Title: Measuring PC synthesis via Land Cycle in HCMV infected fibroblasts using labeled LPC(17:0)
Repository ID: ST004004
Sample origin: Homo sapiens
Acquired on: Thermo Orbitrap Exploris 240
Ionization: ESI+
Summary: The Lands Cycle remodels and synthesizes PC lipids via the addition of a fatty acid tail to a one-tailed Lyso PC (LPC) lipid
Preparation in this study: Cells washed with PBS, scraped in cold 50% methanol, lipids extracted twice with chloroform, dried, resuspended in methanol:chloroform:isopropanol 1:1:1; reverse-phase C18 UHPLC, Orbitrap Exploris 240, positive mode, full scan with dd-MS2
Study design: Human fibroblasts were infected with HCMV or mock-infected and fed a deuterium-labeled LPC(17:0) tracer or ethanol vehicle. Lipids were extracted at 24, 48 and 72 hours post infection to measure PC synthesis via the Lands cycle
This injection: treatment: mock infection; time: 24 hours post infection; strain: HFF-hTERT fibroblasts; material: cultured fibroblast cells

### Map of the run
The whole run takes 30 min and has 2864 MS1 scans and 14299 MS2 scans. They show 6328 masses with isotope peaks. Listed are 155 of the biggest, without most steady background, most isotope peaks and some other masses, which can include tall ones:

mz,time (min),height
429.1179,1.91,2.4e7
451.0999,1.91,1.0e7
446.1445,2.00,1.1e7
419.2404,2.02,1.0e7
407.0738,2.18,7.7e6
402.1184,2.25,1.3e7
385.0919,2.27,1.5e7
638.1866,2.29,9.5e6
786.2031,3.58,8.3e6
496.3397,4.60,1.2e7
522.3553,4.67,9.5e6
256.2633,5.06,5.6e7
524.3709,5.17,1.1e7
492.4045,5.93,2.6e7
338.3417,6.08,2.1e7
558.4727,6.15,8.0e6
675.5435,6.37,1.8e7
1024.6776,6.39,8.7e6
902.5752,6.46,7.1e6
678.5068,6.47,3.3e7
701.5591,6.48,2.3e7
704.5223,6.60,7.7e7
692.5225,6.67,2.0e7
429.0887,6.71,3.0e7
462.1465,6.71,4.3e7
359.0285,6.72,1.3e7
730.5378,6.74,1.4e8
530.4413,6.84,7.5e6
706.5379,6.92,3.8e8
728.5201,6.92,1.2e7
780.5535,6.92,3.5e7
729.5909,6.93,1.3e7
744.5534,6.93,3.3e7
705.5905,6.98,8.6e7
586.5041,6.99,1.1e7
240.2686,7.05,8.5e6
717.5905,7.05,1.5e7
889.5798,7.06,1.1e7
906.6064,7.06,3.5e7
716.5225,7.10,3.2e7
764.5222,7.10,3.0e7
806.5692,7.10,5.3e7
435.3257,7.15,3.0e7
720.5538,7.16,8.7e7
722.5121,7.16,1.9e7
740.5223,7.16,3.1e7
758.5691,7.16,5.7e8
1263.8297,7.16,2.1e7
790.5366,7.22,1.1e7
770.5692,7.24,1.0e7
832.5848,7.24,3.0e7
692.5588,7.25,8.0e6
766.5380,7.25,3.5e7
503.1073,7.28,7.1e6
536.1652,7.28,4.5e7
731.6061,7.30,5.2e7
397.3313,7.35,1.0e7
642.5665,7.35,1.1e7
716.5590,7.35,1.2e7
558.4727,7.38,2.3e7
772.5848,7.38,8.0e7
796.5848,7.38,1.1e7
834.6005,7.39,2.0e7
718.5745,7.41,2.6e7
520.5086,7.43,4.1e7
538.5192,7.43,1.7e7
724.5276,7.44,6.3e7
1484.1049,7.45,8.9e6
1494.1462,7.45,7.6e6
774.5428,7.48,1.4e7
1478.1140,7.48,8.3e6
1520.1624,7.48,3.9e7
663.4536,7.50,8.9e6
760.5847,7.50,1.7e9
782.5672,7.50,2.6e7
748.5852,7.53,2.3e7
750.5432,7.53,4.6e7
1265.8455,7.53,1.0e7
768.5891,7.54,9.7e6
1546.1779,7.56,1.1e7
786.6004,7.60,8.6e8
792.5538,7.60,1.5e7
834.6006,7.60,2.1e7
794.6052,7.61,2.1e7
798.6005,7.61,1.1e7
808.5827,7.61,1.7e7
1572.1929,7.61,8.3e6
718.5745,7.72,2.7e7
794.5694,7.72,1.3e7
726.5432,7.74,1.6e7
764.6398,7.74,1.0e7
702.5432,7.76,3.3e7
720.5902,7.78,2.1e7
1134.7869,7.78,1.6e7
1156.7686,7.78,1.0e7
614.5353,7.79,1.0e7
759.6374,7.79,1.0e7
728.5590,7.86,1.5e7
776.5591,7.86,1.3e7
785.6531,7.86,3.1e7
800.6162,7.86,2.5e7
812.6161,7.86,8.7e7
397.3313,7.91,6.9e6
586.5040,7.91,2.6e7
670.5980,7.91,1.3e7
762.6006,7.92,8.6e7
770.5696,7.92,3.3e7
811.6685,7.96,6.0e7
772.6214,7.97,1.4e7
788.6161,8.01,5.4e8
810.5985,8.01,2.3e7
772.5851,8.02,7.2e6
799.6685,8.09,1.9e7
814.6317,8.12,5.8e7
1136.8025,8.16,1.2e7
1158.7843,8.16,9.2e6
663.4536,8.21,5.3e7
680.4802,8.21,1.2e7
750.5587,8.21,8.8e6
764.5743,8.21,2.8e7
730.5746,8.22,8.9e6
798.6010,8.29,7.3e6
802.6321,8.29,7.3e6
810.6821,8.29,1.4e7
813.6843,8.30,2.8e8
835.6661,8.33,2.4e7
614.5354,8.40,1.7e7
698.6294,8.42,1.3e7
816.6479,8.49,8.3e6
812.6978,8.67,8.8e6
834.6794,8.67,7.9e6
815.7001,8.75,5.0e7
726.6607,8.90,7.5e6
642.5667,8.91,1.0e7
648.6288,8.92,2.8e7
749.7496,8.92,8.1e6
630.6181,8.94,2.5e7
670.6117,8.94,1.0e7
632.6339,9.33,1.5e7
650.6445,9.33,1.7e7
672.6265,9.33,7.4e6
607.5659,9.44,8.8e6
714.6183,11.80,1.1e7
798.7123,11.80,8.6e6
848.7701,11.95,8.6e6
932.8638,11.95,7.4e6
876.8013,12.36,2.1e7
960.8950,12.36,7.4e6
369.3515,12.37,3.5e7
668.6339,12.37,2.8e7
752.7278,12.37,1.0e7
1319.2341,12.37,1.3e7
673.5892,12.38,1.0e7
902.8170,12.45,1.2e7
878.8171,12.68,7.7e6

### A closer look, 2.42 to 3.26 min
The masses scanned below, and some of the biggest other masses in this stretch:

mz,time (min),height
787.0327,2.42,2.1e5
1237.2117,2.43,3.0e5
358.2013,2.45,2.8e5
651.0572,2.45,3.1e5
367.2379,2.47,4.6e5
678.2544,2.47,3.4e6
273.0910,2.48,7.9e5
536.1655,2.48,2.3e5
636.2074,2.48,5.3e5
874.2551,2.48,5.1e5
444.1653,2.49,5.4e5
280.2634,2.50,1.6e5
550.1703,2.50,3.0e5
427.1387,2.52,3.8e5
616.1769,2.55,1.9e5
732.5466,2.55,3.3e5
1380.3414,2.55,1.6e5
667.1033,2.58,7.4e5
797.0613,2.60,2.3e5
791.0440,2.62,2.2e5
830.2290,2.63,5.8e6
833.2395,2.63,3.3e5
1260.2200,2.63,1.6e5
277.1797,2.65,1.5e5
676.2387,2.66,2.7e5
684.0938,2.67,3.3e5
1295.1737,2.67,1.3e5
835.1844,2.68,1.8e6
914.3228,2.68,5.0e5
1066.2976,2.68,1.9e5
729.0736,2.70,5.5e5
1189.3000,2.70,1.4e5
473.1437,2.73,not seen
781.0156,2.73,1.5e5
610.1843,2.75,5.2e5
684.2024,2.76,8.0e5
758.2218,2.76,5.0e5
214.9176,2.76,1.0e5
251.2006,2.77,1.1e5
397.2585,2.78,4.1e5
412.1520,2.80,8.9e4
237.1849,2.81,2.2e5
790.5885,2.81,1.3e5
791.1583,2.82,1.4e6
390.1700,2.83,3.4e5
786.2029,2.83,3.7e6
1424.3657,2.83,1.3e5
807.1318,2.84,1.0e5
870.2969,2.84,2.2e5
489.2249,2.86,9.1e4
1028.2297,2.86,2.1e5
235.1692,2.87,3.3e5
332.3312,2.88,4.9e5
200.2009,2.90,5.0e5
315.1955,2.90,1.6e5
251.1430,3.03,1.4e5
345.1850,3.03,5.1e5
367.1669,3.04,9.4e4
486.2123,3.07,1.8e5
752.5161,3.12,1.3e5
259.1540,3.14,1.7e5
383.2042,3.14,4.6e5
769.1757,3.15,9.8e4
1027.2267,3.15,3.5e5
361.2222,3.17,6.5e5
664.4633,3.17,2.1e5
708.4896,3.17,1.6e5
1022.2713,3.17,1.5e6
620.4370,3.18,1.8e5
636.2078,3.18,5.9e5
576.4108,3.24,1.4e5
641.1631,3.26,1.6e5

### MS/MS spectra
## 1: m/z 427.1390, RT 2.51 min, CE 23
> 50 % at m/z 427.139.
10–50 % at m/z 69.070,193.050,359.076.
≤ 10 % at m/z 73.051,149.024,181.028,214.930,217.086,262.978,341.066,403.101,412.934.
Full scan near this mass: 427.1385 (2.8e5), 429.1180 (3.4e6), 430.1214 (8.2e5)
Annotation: Best ion formula, uncertain: C23H23O8+. Confidence 0.83.
Fragment ions: 427.139 C23H23O8+ (precursor) | 359.076 C18H15O8+ loss of C5H8 | 341.066 C18H13O7+ loss of C5H10O | 217.086 C13H13O3+ | 193.050 C10H9O4+ | 149.024 C8H5O3+ | 69.070 C5H9+

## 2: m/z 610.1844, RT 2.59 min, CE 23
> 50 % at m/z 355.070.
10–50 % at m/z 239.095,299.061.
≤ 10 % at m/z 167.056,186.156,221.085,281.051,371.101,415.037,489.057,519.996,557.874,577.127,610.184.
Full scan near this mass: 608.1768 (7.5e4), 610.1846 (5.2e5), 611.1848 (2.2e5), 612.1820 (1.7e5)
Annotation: Reads as siloxane background ion. Confidence 0.95.

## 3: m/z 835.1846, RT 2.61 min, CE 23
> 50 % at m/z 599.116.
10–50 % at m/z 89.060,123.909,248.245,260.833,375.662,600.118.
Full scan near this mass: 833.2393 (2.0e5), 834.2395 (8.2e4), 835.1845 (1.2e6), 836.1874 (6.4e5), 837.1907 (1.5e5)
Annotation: Best ion formula, uncertain: C42H36NaO17+. Another ion of the same compound would help confirm this.

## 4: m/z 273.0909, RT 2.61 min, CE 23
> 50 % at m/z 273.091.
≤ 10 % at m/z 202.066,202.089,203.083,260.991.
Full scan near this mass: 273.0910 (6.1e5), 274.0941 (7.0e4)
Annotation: Best ion formula, uncertain: C19H13O2+. This scan alone may not settle the call.

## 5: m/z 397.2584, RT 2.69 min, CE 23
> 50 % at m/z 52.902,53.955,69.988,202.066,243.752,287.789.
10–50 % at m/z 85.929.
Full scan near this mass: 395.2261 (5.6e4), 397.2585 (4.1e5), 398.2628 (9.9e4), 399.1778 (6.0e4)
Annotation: Best ion formula, uncertain: C22H37O6+. This scan alone may not settle the call.

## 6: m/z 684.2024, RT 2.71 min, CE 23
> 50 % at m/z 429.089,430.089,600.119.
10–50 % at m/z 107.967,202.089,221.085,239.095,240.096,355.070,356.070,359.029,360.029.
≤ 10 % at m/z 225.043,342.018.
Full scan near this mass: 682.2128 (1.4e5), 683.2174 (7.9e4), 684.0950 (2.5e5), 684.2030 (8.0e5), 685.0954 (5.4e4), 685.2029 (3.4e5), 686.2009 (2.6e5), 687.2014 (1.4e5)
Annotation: Reads as siloxane background ion. This scan alone may not settle the call. Confidence 0.93.

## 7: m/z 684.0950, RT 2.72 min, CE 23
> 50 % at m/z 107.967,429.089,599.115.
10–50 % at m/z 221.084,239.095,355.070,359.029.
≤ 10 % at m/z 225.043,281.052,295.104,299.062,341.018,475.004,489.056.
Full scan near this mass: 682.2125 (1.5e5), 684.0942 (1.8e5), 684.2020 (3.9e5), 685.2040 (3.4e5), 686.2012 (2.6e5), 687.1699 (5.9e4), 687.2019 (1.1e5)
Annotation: Reads as siloxane background ion. Confidence 0.95. The spectrum may be mixed.

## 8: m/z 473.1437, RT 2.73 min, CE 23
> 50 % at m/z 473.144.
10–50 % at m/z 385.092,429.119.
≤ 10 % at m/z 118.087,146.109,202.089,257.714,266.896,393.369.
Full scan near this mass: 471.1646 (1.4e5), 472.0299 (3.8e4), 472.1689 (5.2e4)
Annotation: Ion C24H25O10+, likely [M+H]+ of C24H24O10; structure open. This scan alone may not settle the call. Confidence 0.82.
Fragment ions: 473.144 C24H25O10+ (precursor) | 429.119 C22H21O9+ loss of C2H4O | 385.092 C20H17O8+ loss of C4H8O2 | 146.109 C11H14+•
Chance of each structure for C24H24O10 [M+H]+: O=C1OCCOCCOC(=O)c2ccc(cc2)C(=O)OCCOCCOC(=O)c2ccc1cc2 0.29 | O=C1OCCOCCOC(=O)c2cccc(c2)C(=O)OCCOCCOC(=O)c2cccc1c2 0.21 | O=C1OCCOCCOC(=O)c2ccccc2C(=O)OCCOCCOC(=O)c2ccccc21 0.04 | not listed 0.46

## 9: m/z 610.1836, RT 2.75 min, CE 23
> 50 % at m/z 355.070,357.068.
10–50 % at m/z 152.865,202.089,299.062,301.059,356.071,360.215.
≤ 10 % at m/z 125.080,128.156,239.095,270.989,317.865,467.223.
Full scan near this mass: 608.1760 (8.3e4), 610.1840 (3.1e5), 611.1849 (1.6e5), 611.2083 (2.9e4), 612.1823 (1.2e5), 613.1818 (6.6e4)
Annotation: Reads as siloxane background ion. This scan alone may not settle the call. Confidence 0.93.

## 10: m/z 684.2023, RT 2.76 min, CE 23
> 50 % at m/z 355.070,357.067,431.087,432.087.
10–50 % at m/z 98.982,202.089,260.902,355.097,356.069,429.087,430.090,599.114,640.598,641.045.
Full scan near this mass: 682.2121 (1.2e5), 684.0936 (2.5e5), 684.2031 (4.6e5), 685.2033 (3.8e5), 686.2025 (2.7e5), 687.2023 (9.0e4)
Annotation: Reads as siloxane background ion. This scan alone may not settle the call. Confidence 0.93.

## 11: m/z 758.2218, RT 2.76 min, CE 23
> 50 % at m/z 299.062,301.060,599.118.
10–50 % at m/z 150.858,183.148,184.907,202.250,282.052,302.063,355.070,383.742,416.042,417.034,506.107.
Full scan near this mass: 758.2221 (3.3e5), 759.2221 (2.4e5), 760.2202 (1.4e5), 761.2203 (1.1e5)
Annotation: Reads as siloxane background ion. This scan alone may not settle the call. Confidence 0.93.

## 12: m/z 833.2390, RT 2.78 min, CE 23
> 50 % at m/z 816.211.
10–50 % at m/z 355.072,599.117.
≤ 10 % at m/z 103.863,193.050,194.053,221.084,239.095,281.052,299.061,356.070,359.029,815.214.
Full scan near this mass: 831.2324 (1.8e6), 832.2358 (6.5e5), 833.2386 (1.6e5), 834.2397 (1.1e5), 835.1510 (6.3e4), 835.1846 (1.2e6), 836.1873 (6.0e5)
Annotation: Reads as siloxane background ion. This scan alone may not settle the call. Confidence 0.93.

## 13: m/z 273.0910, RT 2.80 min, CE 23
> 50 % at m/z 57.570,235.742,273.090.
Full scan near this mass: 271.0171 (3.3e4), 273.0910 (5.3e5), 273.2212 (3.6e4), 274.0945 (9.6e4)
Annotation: Best ion formula, uncertain: C19H13O2+. This scan alone may not settle the call. Much of the strong signal is not assigned to this ion.

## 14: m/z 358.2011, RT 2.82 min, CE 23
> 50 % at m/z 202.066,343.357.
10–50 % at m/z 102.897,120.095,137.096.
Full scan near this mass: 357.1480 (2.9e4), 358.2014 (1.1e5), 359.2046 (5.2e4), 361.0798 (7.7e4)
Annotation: Best ion formula, uncertain: C21H28NO4+.

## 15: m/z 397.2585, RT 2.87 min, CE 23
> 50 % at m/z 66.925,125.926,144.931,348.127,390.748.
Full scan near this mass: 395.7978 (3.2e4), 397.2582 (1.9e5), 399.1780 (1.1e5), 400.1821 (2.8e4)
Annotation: Best ion formula, uncertain: C22H37O6+. This scan alone may not settle the call. Much of the strong signal is not assigned to this ion.

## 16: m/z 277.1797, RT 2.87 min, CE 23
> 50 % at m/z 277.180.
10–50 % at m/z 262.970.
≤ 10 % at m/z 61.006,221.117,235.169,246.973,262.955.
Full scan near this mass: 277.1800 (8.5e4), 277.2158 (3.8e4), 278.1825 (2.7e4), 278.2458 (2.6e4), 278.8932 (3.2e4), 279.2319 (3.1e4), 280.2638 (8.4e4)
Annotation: Ion formula C17H25O3+; adduct and structure open. This scan alone may not settle the call.

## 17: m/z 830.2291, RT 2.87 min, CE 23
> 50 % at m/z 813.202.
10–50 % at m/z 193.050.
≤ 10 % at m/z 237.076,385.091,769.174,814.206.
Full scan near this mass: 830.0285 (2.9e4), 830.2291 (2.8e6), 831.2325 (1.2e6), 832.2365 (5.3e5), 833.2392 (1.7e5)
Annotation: [M+NH4]+ of C42H36O17; best candidate, uncertain: O=C1OCCOCCOC(=O)c2ccc(cc2)C(=O)OCCOC(=O)c2ccc(cc2)C(=O)OCCOC(=O)c2ccc(cc2)C(=O)OCCOC(=O)c2ccc1cc2. Confidence 0.54.
Fragment ions: 813.202 C42H37O17+ loss of NH3 | 193.050 C10H9O4+
Chance of each structure for C42H36O17 [M+NH4]+: O=C1OCCOCCOC(=O)c2ccc(cc2)C(=O)OCCOC(=O)c2ccc(cc2)C(=O)OCCOC(=O)c2ccc(cc2)C(=O)OCCOC(=O)c2ccc1cc2 0.54 | not listed 0.46

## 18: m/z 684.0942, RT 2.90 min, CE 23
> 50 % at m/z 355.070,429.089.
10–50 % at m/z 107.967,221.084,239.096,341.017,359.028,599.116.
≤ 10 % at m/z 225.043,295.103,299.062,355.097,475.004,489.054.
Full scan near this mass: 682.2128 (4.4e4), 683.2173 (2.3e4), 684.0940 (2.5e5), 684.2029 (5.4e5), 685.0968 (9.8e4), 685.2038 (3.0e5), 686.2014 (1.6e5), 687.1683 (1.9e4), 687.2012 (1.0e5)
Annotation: Reads as siloxane background ion. Confidence 0.95. The spectrum may be mixed.

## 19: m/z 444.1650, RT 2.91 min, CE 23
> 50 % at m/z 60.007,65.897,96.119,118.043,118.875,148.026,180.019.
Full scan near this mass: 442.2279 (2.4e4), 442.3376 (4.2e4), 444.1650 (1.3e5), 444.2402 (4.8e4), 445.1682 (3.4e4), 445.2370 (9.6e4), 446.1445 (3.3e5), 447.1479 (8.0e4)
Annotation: Best ion formula, uncertain: C23H26NO8+. Another ion of the same compound would help confirm this.

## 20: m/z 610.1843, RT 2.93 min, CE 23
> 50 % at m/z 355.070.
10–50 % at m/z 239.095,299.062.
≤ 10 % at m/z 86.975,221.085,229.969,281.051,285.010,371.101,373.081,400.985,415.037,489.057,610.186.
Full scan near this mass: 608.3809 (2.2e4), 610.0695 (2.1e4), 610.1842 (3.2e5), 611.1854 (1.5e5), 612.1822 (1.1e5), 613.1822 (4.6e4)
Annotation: Reads as siloxane background ion. Confidence 0.95.

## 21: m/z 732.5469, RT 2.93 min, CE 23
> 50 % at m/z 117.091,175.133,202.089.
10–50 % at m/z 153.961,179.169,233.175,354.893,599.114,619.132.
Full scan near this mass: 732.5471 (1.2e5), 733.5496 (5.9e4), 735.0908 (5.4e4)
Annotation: Best ion formula, uncertain: C36H78NO13+. Confidence 0.51.
Fragment ions: 233.175 C12H25O4+ | 175.133 C9H19O3+ | 117.091 C6H13O2+
Chance of each structure for C36H74O13 [M+NH4]+: PPG (12), CC(O)COC(C)COC(C)COC(C)COC(C)COC(C)COC(C)COC(C)COC(C)COC(C)COC(C)COC(C)CO 0.49 | not listed 0.51

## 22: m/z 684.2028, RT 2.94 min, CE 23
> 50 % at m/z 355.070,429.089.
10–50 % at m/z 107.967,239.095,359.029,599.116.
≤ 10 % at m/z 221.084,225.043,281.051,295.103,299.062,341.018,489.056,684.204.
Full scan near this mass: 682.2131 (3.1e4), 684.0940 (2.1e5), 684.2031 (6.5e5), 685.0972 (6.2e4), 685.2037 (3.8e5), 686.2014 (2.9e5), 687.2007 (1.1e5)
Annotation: Reads as siloxane background ion. Confidence 0.95.

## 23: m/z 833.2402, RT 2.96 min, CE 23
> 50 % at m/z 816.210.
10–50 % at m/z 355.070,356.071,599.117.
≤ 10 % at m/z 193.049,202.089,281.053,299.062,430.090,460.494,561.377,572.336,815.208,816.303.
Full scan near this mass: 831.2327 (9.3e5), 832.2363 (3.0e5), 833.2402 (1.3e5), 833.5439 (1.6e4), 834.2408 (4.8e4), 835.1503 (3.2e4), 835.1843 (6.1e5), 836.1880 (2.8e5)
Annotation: Reads as siloxane background ion. This scan alone may not settle the call. Confidence 0.93.

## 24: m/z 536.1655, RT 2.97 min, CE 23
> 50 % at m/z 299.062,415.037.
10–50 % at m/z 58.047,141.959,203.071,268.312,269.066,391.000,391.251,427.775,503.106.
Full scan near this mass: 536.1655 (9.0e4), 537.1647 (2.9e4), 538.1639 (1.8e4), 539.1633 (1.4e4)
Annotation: Reads as siloxane background ion. This scan alone may not settle the call. Confidence 0.93.

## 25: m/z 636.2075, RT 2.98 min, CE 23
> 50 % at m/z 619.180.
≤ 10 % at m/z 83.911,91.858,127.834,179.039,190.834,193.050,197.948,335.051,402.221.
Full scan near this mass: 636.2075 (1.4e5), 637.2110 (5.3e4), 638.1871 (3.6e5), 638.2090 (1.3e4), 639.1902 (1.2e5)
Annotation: Losses from the precursor: NH3 to 619.180. Formula: undetermined. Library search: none.

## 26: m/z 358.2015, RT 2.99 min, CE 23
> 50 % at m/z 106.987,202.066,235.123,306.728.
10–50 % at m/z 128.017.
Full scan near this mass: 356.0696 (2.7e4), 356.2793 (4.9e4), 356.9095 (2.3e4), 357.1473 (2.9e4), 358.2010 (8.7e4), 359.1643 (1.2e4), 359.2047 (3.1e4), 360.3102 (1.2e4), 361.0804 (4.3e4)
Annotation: Best ion formula, uncertain: C21H28NO4+. This scan alone may not settle the call.

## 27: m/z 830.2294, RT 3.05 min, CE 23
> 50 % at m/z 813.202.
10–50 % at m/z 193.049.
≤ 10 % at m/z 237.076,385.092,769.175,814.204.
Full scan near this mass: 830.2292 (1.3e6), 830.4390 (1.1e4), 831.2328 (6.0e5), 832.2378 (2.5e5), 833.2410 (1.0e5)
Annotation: [M+NH4]+ of C42H36O17; best candidate, uncertain: O=C1OCCOCCOC(=O)c2ccc(cc2)C(=O)OCCOC(=O)c2ccc(cc2)C(=O)OCCOC(=O)c2ccc(cc2)C(=O)OCCOC(=O)c2ccc1cc2. Confidence 0.54.
Fragment ions: 813.202 C42H37O17+ loss of NH3 | 193.049 C10H9O4+
Chance of each structure for C42H36O17 [M+NH4]+: O=C1OCCOCCOC(=O)c2ccc(cc2)C(=O)OCCOC(=O)c2ccc(cc2)C(=O)OCCOC(=O)c2ccc(cc2)C(=O)OCCOC(=O)c2ccc1cc2 0.54 | not listed 0.46

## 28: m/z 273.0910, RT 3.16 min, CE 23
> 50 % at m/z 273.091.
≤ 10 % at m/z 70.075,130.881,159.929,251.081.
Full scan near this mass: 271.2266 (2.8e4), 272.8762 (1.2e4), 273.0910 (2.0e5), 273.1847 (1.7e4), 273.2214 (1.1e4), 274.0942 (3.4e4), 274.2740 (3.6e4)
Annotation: Best ion formula, uncertain: C19H13O2+. This scan alone may not settle the call.

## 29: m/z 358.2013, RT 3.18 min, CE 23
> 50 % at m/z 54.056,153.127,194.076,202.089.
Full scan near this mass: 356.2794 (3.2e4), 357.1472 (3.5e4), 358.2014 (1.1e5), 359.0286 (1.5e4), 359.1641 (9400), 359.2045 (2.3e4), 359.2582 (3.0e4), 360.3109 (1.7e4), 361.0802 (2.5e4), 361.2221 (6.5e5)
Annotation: Best ion formula, uncertain: C21H28NO4+.

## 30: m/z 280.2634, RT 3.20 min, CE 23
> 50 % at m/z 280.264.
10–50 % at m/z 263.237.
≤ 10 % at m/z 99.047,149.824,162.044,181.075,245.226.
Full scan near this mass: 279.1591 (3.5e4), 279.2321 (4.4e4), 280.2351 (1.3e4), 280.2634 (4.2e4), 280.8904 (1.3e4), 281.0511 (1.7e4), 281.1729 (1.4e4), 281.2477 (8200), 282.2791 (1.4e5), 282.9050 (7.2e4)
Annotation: Ion formula C18H34NO+; adduct and structure open.

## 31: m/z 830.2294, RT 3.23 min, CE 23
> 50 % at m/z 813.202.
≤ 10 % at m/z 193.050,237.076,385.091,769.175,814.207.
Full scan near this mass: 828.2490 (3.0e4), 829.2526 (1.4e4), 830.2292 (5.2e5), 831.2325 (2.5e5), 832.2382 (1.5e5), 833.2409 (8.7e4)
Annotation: [M+NH4]+ of C42H36O17; best candidate, uncertain: O=C1OCCOCCOC(=O)c2ccc(cc2)C(=O)OCCOC(=O)c2ccc(cc2)C(=O)OCCOC(=O)c2ccc(cc2)C(=O)OCCOC(=O)c2ccc1cc2. Confidence 0.54.
Fragment ions: 813.202 C42H37O17+ loss of NH3 | 193.050 C10H9O4+
Chance of each structure for C42H36O17 [M+NH4]+: O=C1OCCOCCOC(=O)c2ccc(cc2)C(=O)OCCOC(=O)c2ccc(cc2)C(=O)OCCOC(=O)c2ccc(cc2)C(=O)OCCOC(=O)c2ccc1cc2 0.54 | not listed 0.46

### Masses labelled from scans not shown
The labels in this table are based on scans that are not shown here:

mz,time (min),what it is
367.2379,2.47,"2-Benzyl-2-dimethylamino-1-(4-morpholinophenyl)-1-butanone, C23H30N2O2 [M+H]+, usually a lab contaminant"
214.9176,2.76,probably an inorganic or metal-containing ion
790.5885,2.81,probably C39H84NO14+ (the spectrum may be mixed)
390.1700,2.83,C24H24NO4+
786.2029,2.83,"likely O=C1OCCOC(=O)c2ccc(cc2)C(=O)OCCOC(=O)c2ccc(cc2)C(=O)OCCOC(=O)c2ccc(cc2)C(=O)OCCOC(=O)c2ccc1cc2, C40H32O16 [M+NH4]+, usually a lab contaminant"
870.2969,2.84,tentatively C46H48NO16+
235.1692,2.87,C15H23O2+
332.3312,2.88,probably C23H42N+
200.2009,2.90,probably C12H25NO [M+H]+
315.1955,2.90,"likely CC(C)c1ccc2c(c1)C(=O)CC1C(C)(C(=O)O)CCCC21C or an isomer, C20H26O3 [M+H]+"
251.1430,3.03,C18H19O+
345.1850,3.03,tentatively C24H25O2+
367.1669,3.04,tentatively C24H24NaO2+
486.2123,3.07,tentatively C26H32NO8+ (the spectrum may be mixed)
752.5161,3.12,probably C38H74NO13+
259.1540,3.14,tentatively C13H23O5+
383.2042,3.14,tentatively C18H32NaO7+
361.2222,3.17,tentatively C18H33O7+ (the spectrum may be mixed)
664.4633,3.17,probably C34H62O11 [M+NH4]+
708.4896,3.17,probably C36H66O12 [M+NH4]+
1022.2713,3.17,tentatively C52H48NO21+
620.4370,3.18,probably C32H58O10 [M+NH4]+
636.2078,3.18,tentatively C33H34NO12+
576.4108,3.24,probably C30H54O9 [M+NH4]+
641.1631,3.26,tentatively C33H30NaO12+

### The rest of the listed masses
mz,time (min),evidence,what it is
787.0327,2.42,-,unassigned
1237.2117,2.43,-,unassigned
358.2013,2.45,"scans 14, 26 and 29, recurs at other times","tentatively C21H28NO4+ (perhaps background, or a peak's tail)"
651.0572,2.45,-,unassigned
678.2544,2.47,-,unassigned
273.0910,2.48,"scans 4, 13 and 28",tentatively C19H13O2+
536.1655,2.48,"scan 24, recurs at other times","probably a siloxane background ion (perhaps background, or a peak's tail)"
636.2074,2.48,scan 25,unassigned
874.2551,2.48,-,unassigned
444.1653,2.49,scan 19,tentatively C23H26NO8+
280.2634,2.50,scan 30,probably C18H34NO+
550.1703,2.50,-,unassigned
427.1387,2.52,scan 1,tentatively C23H23O8+
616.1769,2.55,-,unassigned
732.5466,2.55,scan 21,tentatively C36H78NO13+
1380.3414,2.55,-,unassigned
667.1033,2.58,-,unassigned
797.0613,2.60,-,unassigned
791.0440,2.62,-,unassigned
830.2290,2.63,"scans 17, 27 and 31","tentatively O=C1OCCOCCOC(=O)c2ccc(cc2)C(=O)OCCOC(=O)c2ccc(cc2)C(=O)OCCOC(=O)c2ccc(cc2)C(=O)OCCOC(=O)c2ccc1cc2, C42H36O17 [M+NH4]+, usually a lab contaminant"
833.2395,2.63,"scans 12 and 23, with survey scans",probably an isotope peak of 830.2290
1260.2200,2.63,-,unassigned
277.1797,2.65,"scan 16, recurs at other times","probably C17H25O3+ (perhaps background, or a peak's tail)"
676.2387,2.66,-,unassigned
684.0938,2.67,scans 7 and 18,probably a siloxane background ion
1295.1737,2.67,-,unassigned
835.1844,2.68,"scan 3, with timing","probably [M+Na]+ of the molecule that gives 830.2290 (C42H36O17), usually a lab contaminant"
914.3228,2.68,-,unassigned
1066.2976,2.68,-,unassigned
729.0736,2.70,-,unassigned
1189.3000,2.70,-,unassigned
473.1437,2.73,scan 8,"probably C24H24O10 [M+H]+ (not in the survey scan, so doubtful)"
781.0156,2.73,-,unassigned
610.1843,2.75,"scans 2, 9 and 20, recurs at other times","probably a siloxane background ion (perhaps background, or a peak's tail)"
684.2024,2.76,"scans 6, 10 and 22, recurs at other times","probably a siloxane background ion (perhaps background, or a peak's tail)"
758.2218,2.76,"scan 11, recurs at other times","probably a siloxane background ion (perhaps background, or a peak's tail)"
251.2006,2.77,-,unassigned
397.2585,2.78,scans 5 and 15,tentatively C22H37O6+
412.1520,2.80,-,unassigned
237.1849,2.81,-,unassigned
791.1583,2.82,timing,"probably [M+Na]+ of the molecule that gives 786.2029 (C40H32O16), usually a lab contaminant"
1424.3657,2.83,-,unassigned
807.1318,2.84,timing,"probably [M+K]+ of the molecule that gives 786.2029 (C40H32O16), usually a lab contaminant"
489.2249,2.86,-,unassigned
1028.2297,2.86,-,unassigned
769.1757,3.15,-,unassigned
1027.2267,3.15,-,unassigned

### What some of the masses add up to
- At 2.63 min, 2 masses probably come from one molecule, tentatively O=C1OCCOCCOC(=O)c2ccc(cc2)C(=O)OCCOC(=O)c2ccc(cc2)C(=O)OCCOC(=O)c2ccc(cc2)C(=O)OCCOC(=O)c2ccc1cc2 (C42H36O17), usually a lab contaminant: 830.2290 [M+NH4]+ and 835.1844 [M+Na]+.
- At 2.83 min, 3 masses probably come from one molecule, likely O=C1OCCOC(=O)c2ccc(cc2)C(=O)OCCOC(=O)c2ccc(cc2)C(=O)OCCOC(=O)c2ccc(cc2)C(=O)OCCOC(=O)c2ccc1cc2 (C40H32O16), usually a lab contaminant: 786.2029 [M+NH4]+, 791.1583 [M+Na]+ and 807.1318 [M+K]+.